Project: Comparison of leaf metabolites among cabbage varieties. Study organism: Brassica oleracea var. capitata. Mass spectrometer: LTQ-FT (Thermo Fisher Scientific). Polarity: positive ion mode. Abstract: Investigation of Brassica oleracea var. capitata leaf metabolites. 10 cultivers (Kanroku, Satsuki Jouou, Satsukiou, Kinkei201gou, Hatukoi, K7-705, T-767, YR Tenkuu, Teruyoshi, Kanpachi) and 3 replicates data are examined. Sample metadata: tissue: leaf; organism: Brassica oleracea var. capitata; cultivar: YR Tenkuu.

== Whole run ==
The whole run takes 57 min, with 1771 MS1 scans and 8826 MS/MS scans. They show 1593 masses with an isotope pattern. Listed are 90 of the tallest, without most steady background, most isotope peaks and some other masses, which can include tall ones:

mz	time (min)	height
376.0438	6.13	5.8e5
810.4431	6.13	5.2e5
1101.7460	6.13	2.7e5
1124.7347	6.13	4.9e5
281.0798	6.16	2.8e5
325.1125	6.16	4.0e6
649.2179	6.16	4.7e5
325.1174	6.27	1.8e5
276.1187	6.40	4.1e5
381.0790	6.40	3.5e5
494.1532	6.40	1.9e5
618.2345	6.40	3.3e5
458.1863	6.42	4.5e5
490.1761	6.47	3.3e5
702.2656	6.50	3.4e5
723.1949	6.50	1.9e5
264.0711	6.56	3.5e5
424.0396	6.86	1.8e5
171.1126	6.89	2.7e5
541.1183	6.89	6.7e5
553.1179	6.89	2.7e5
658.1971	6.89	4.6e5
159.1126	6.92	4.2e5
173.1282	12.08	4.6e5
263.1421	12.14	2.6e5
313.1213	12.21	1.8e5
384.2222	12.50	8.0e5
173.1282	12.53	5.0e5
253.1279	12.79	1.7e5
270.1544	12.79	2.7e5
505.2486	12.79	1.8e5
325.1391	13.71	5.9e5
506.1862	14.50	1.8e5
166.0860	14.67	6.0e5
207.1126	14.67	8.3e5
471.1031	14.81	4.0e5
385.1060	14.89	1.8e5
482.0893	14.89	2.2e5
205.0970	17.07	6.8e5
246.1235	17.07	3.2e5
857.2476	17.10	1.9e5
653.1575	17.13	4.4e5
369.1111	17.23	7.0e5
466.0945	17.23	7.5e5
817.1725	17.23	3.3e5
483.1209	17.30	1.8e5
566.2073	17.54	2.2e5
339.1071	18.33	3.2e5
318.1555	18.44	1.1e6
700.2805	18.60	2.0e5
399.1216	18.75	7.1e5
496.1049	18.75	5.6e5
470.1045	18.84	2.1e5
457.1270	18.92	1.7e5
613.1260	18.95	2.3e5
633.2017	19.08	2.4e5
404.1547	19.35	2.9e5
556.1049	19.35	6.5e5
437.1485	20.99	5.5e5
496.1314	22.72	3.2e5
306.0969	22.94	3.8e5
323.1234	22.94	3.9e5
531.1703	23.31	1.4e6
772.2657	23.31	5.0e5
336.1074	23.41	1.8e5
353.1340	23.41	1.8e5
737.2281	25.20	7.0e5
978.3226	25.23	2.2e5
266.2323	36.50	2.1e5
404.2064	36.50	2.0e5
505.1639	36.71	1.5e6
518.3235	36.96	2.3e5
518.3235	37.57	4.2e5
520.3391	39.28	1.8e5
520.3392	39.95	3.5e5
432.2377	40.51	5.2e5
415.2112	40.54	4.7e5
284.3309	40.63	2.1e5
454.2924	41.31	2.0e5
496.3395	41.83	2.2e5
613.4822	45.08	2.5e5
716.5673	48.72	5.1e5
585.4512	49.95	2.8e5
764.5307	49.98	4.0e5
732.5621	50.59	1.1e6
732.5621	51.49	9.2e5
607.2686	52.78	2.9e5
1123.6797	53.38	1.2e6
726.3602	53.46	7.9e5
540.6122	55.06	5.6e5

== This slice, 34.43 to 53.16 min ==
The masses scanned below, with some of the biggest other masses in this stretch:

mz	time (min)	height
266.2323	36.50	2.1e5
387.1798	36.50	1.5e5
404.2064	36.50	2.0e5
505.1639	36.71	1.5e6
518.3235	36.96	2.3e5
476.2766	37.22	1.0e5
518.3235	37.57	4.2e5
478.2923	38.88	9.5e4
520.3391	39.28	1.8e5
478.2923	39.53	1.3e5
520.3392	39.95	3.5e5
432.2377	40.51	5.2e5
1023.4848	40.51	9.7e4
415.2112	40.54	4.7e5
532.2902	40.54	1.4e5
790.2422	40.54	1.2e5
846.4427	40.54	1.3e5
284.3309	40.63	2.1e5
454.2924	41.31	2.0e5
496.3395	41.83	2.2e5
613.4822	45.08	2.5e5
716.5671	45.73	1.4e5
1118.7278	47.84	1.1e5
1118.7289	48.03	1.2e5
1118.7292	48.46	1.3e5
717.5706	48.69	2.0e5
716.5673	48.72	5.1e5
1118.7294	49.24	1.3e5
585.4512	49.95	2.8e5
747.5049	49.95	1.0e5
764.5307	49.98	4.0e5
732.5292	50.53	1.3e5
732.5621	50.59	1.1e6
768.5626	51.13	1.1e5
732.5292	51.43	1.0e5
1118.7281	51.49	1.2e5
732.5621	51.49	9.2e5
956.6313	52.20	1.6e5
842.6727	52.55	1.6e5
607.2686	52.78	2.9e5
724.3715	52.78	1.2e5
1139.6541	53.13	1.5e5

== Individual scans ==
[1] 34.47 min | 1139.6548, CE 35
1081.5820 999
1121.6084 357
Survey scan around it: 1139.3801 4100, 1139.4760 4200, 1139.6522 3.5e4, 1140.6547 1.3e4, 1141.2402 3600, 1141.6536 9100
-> [M+K]+ of C60H92N8O11; a weak lead is Aureobasidin A, CCC(C)C1NC(=O)C2CCCN2C(=O)C(Cc2ccccc2)N(C)C(=O)C(Cc2ccccc2)NC(=O)C(C(C)C)N(C)C(=O)C(C(C)CC)OC(=O)C(C(C)(C)O)N(C)C(=O)C(CC(C)C)NC(=O)C(C(C)C)N(C)C1=O or something close to it. This ion alone may not settle the call.
Assigned peaks: 1081.5820 C56H82KN8O11+

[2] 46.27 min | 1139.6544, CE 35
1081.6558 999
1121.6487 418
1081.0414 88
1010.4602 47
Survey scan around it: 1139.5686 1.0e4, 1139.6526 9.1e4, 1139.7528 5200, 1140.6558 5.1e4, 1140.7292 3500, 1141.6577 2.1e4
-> [M+K]+ of C60H92N8O11; a weak lead is Aureobasidin A, CCC(C)C1NC(=O)C2CCCN2C(=O)C(Cc2ccccc2)N(C)C(=O)C(Cc2ccccc2)NC(=O)C(C(C)C)N(C)C(=O)C(C(C)CC)OC(=O)C(C(C)(C)O)N(C)C(=O)C(CC(C)C)NC(=O)C(C(C)C)N(C)C1=O or something close to it. This ion alone may not settle the call.
Assigned peaks: 1121.6487 C60H90KN8O10+

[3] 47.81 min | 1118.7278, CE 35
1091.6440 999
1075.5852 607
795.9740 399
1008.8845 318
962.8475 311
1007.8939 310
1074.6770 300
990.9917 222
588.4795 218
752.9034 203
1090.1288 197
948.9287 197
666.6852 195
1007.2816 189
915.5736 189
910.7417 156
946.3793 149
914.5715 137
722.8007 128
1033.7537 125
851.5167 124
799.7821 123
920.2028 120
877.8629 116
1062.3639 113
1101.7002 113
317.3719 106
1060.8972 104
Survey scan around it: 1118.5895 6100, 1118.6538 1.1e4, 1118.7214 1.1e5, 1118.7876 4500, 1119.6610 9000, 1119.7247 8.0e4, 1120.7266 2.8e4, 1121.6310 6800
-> Tentative composition C60H96N9O11+. This ion alone may not settle the call. Much of the strong signal is not assigned to this ion.

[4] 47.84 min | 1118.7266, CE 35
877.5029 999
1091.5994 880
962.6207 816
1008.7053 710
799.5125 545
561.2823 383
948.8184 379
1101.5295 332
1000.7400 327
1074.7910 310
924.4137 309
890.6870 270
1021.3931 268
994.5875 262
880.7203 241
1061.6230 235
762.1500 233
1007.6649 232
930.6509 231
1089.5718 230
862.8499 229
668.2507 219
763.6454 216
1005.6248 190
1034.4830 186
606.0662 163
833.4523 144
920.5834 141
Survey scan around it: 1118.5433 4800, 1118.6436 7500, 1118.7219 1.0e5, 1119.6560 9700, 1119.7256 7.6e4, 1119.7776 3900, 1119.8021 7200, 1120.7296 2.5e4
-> Tentative composition C60H96N9O11+. This ion alone may not settle the call.

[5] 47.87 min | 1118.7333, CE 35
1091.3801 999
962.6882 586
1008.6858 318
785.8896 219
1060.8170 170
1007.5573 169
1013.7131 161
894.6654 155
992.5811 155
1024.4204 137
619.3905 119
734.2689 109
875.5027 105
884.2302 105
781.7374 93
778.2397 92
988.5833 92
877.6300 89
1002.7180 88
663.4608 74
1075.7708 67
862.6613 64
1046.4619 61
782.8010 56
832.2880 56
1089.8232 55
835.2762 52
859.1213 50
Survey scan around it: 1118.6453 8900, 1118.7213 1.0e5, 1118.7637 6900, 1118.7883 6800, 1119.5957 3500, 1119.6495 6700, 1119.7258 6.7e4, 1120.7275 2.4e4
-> Tentative composition C60H96N9O11+. This ion alone may not settle the call. Much of the strong signal is not assigned to this ion.

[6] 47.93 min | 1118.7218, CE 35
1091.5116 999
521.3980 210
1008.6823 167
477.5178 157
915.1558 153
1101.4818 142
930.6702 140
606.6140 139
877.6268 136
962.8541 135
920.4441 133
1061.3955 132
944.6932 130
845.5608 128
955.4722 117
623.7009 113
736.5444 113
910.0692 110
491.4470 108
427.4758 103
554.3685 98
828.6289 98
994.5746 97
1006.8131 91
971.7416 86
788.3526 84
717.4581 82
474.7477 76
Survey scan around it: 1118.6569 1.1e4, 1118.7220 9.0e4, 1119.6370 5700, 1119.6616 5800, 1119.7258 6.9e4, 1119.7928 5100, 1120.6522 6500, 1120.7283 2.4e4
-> Tentative composition C60H96N9O11+. This ion alone may not settle the call. Much of the strong signal is not assigned to this ion.

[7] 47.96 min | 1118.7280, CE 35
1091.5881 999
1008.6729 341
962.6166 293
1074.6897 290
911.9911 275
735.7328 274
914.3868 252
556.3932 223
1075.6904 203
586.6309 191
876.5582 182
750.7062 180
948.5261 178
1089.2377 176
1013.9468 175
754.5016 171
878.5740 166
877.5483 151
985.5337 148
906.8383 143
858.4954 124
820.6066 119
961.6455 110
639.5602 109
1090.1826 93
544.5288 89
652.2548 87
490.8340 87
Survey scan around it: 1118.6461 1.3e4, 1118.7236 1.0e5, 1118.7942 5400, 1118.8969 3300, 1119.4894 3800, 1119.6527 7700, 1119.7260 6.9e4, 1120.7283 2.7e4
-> Tentative composition C60H96N9O11+. This ion alone may not settle the call.

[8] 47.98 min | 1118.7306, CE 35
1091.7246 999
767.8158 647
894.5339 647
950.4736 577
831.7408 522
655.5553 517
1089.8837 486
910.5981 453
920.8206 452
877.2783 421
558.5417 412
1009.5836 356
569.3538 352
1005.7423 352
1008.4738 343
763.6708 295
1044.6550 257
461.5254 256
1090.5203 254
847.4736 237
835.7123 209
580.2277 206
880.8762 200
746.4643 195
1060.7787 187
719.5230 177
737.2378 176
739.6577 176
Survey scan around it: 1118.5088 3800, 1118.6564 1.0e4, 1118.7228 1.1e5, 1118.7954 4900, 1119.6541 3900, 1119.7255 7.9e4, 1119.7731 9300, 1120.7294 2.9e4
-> Tentative composition C60H96N9O11+. This ion alone may not settle the call. Much of the strong signal is not assigned to this ion.

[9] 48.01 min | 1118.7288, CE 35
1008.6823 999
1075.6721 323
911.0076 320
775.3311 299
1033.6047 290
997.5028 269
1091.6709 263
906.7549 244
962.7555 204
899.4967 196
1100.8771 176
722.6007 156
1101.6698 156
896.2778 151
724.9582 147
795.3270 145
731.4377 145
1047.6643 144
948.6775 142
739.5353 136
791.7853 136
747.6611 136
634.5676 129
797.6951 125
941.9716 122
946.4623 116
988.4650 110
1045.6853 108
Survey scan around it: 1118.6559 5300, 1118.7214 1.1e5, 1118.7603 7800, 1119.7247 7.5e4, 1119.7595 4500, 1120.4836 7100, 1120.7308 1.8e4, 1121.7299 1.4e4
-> Tentative composition C60H96N9O11+. This ion alone may not settle the call.

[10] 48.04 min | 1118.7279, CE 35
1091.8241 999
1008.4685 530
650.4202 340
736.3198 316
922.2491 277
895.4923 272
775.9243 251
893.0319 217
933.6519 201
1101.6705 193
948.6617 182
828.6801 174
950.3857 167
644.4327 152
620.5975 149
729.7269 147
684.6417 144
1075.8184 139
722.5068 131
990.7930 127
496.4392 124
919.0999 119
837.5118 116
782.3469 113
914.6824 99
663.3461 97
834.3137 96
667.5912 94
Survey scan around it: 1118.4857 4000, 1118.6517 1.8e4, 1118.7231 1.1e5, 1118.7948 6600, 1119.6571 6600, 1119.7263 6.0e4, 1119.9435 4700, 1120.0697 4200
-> Tentative composition C60H96N9O11+. This ion alone may not settle the call. Much of the strong signal is not assigned to this ion.

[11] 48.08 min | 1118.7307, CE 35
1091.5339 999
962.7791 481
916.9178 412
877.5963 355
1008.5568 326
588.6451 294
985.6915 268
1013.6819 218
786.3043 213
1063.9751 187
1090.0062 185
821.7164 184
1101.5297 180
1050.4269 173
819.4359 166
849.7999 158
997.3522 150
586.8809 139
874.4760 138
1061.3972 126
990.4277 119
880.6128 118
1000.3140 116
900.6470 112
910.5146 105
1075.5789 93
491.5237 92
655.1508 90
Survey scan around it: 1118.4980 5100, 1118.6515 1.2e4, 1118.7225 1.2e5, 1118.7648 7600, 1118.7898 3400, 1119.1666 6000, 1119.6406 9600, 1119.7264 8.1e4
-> Tentative composition C60H96N9O11+. This ion alone may not settle the call. Much of the strong signal is not assigned to this ion.

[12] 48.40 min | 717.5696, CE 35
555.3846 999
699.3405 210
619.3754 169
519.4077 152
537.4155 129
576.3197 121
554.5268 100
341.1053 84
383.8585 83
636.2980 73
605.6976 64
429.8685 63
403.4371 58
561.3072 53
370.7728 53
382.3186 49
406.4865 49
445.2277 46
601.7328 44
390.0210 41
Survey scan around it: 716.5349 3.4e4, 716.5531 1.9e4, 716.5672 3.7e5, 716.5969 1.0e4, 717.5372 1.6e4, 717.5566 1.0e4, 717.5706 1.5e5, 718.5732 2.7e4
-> Tentative composition C40H78NO9+. What was isolated is the M+1 isotope of that ion.

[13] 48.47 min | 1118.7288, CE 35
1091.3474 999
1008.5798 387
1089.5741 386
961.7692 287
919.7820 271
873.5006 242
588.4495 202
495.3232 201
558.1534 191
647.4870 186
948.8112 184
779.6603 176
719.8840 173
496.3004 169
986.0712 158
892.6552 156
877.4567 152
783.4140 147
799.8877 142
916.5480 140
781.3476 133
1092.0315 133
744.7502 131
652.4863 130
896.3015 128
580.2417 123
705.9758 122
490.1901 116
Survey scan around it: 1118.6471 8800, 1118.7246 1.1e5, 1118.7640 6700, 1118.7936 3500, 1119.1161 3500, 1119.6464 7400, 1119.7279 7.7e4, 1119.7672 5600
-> Tentative composition C60H96N9O11+. This ion alone may not settle the call. Much of the strong signal is not assigned to this ion.

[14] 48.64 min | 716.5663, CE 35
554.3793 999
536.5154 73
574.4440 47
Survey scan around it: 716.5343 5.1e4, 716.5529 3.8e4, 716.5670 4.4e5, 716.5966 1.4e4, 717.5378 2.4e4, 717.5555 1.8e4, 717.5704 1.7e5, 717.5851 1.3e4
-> Tentative composition C40H78NO9+. A better scan would help confirm this. Much of the strong signal is not assigned to this ion.

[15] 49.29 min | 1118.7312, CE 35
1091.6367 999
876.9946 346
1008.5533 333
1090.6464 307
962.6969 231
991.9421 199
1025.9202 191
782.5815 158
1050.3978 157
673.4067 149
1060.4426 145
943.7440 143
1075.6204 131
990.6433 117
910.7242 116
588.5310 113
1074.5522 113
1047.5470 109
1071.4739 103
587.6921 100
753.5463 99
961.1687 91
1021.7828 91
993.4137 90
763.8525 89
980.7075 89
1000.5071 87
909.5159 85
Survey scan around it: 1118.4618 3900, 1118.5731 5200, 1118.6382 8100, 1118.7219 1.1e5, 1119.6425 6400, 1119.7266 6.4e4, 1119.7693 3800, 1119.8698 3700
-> Tentative composition C60H96N9O11+. This ion alone may not settle the call. Much of the strong signal is not assigned to this ion.

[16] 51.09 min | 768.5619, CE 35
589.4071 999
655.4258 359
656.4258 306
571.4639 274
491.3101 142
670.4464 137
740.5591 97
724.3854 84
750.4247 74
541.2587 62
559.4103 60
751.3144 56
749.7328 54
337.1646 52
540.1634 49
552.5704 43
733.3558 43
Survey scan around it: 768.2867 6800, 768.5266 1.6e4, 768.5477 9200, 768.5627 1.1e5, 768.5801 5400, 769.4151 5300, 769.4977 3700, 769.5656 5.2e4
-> Tentative composition C43H78NO10+. A better scan would help confirm this. Much of the strong signal is not assigned to this ion.

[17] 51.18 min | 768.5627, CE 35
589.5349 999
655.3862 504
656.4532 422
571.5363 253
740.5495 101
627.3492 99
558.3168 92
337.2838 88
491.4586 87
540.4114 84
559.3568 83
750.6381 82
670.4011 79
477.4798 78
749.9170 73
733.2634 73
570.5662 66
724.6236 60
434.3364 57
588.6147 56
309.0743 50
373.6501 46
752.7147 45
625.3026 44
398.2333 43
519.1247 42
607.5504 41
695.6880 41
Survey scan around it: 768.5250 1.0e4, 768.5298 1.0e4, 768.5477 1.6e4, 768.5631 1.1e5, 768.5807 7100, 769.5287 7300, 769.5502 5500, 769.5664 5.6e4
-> Tentatively the lipid HexCer 37:4;O4 (C43H77NO10, [M+H]+). A better scan would help confirm this.
Assigned peaks: 309.0743 C18H13O5+; 398.2333 C24H32NO4+; 540.4114 C27H58NO9+; 570.5662 C39H72NO+; 607.5504 C42H71O2+

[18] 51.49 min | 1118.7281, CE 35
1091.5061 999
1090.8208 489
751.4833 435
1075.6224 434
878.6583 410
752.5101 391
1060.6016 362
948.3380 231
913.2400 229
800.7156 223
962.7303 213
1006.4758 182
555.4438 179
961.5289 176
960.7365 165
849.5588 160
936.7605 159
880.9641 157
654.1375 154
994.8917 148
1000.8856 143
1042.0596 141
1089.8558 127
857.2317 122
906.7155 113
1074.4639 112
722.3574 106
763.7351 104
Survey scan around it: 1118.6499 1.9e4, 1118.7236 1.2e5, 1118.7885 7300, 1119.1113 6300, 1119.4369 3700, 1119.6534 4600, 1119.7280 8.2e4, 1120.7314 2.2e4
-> Tentative composition C60H96N9O11+. This ion alone may not settle the call. Much of the strong signal is not assigned to this ion.

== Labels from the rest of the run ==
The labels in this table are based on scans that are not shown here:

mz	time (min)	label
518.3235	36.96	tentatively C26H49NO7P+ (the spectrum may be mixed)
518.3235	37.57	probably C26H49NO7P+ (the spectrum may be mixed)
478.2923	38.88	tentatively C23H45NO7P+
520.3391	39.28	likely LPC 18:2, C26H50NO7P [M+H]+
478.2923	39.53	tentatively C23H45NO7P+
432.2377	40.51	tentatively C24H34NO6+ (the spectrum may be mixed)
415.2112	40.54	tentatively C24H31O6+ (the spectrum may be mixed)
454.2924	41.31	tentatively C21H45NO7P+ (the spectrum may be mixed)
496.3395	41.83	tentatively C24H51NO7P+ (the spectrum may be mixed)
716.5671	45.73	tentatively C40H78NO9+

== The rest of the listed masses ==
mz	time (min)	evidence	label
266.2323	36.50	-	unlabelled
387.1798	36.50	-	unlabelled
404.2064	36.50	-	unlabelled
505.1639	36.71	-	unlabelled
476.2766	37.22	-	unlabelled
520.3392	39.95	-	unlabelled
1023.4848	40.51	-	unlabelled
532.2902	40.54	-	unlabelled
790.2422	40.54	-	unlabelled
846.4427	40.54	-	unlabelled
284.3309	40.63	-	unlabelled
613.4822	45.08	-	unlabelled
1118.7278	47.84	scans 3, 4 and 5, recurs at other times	tentatively C60H96N9O11+ (the spectrum may be mixed) (perhaps background, or a peak's tail)
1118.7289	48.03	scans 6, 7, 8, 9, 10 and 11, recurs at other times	tentatively C60H96N9O11+ (the spectrum may be mixed) (perhaps background, or a peak's tail)
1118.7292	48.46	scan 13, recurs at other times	tentatively C60H96N9O11+ (the spectrum may be mixed) (perhaps background, or a peak's tail)
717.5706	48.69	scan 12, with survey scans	probably an isotope peak of 716.5673
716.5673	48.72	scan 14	tentatively C40H78NO9+ (the spectrum may be mixed)
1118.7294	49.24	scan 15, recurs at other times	tentatively C60H96N9O11+ (the spectrum may be mixed) (perhaps background, or a peak's tail)
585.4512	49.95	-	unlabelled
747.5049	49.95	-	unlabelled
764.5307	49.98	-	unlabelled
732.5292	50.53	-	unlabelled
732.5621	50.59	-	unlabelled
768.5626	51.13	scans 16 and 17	tentatively HexCer 37:4;O4, C43H77NO10 [M+H]+
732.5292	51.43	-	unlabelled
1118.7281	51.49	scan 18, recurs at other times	tentatively C60H96N9O11+ (the spectrum may be mixed) (perhaps background, or a peak's tail)
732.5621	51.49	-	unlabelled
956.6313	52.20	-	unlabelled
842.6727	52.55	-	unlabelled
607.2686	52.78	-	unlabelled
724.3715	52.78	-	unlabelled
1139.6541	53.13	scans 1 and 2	tentatively Aureobasidin A or an isomer, C60H92N8O11 [M+K]+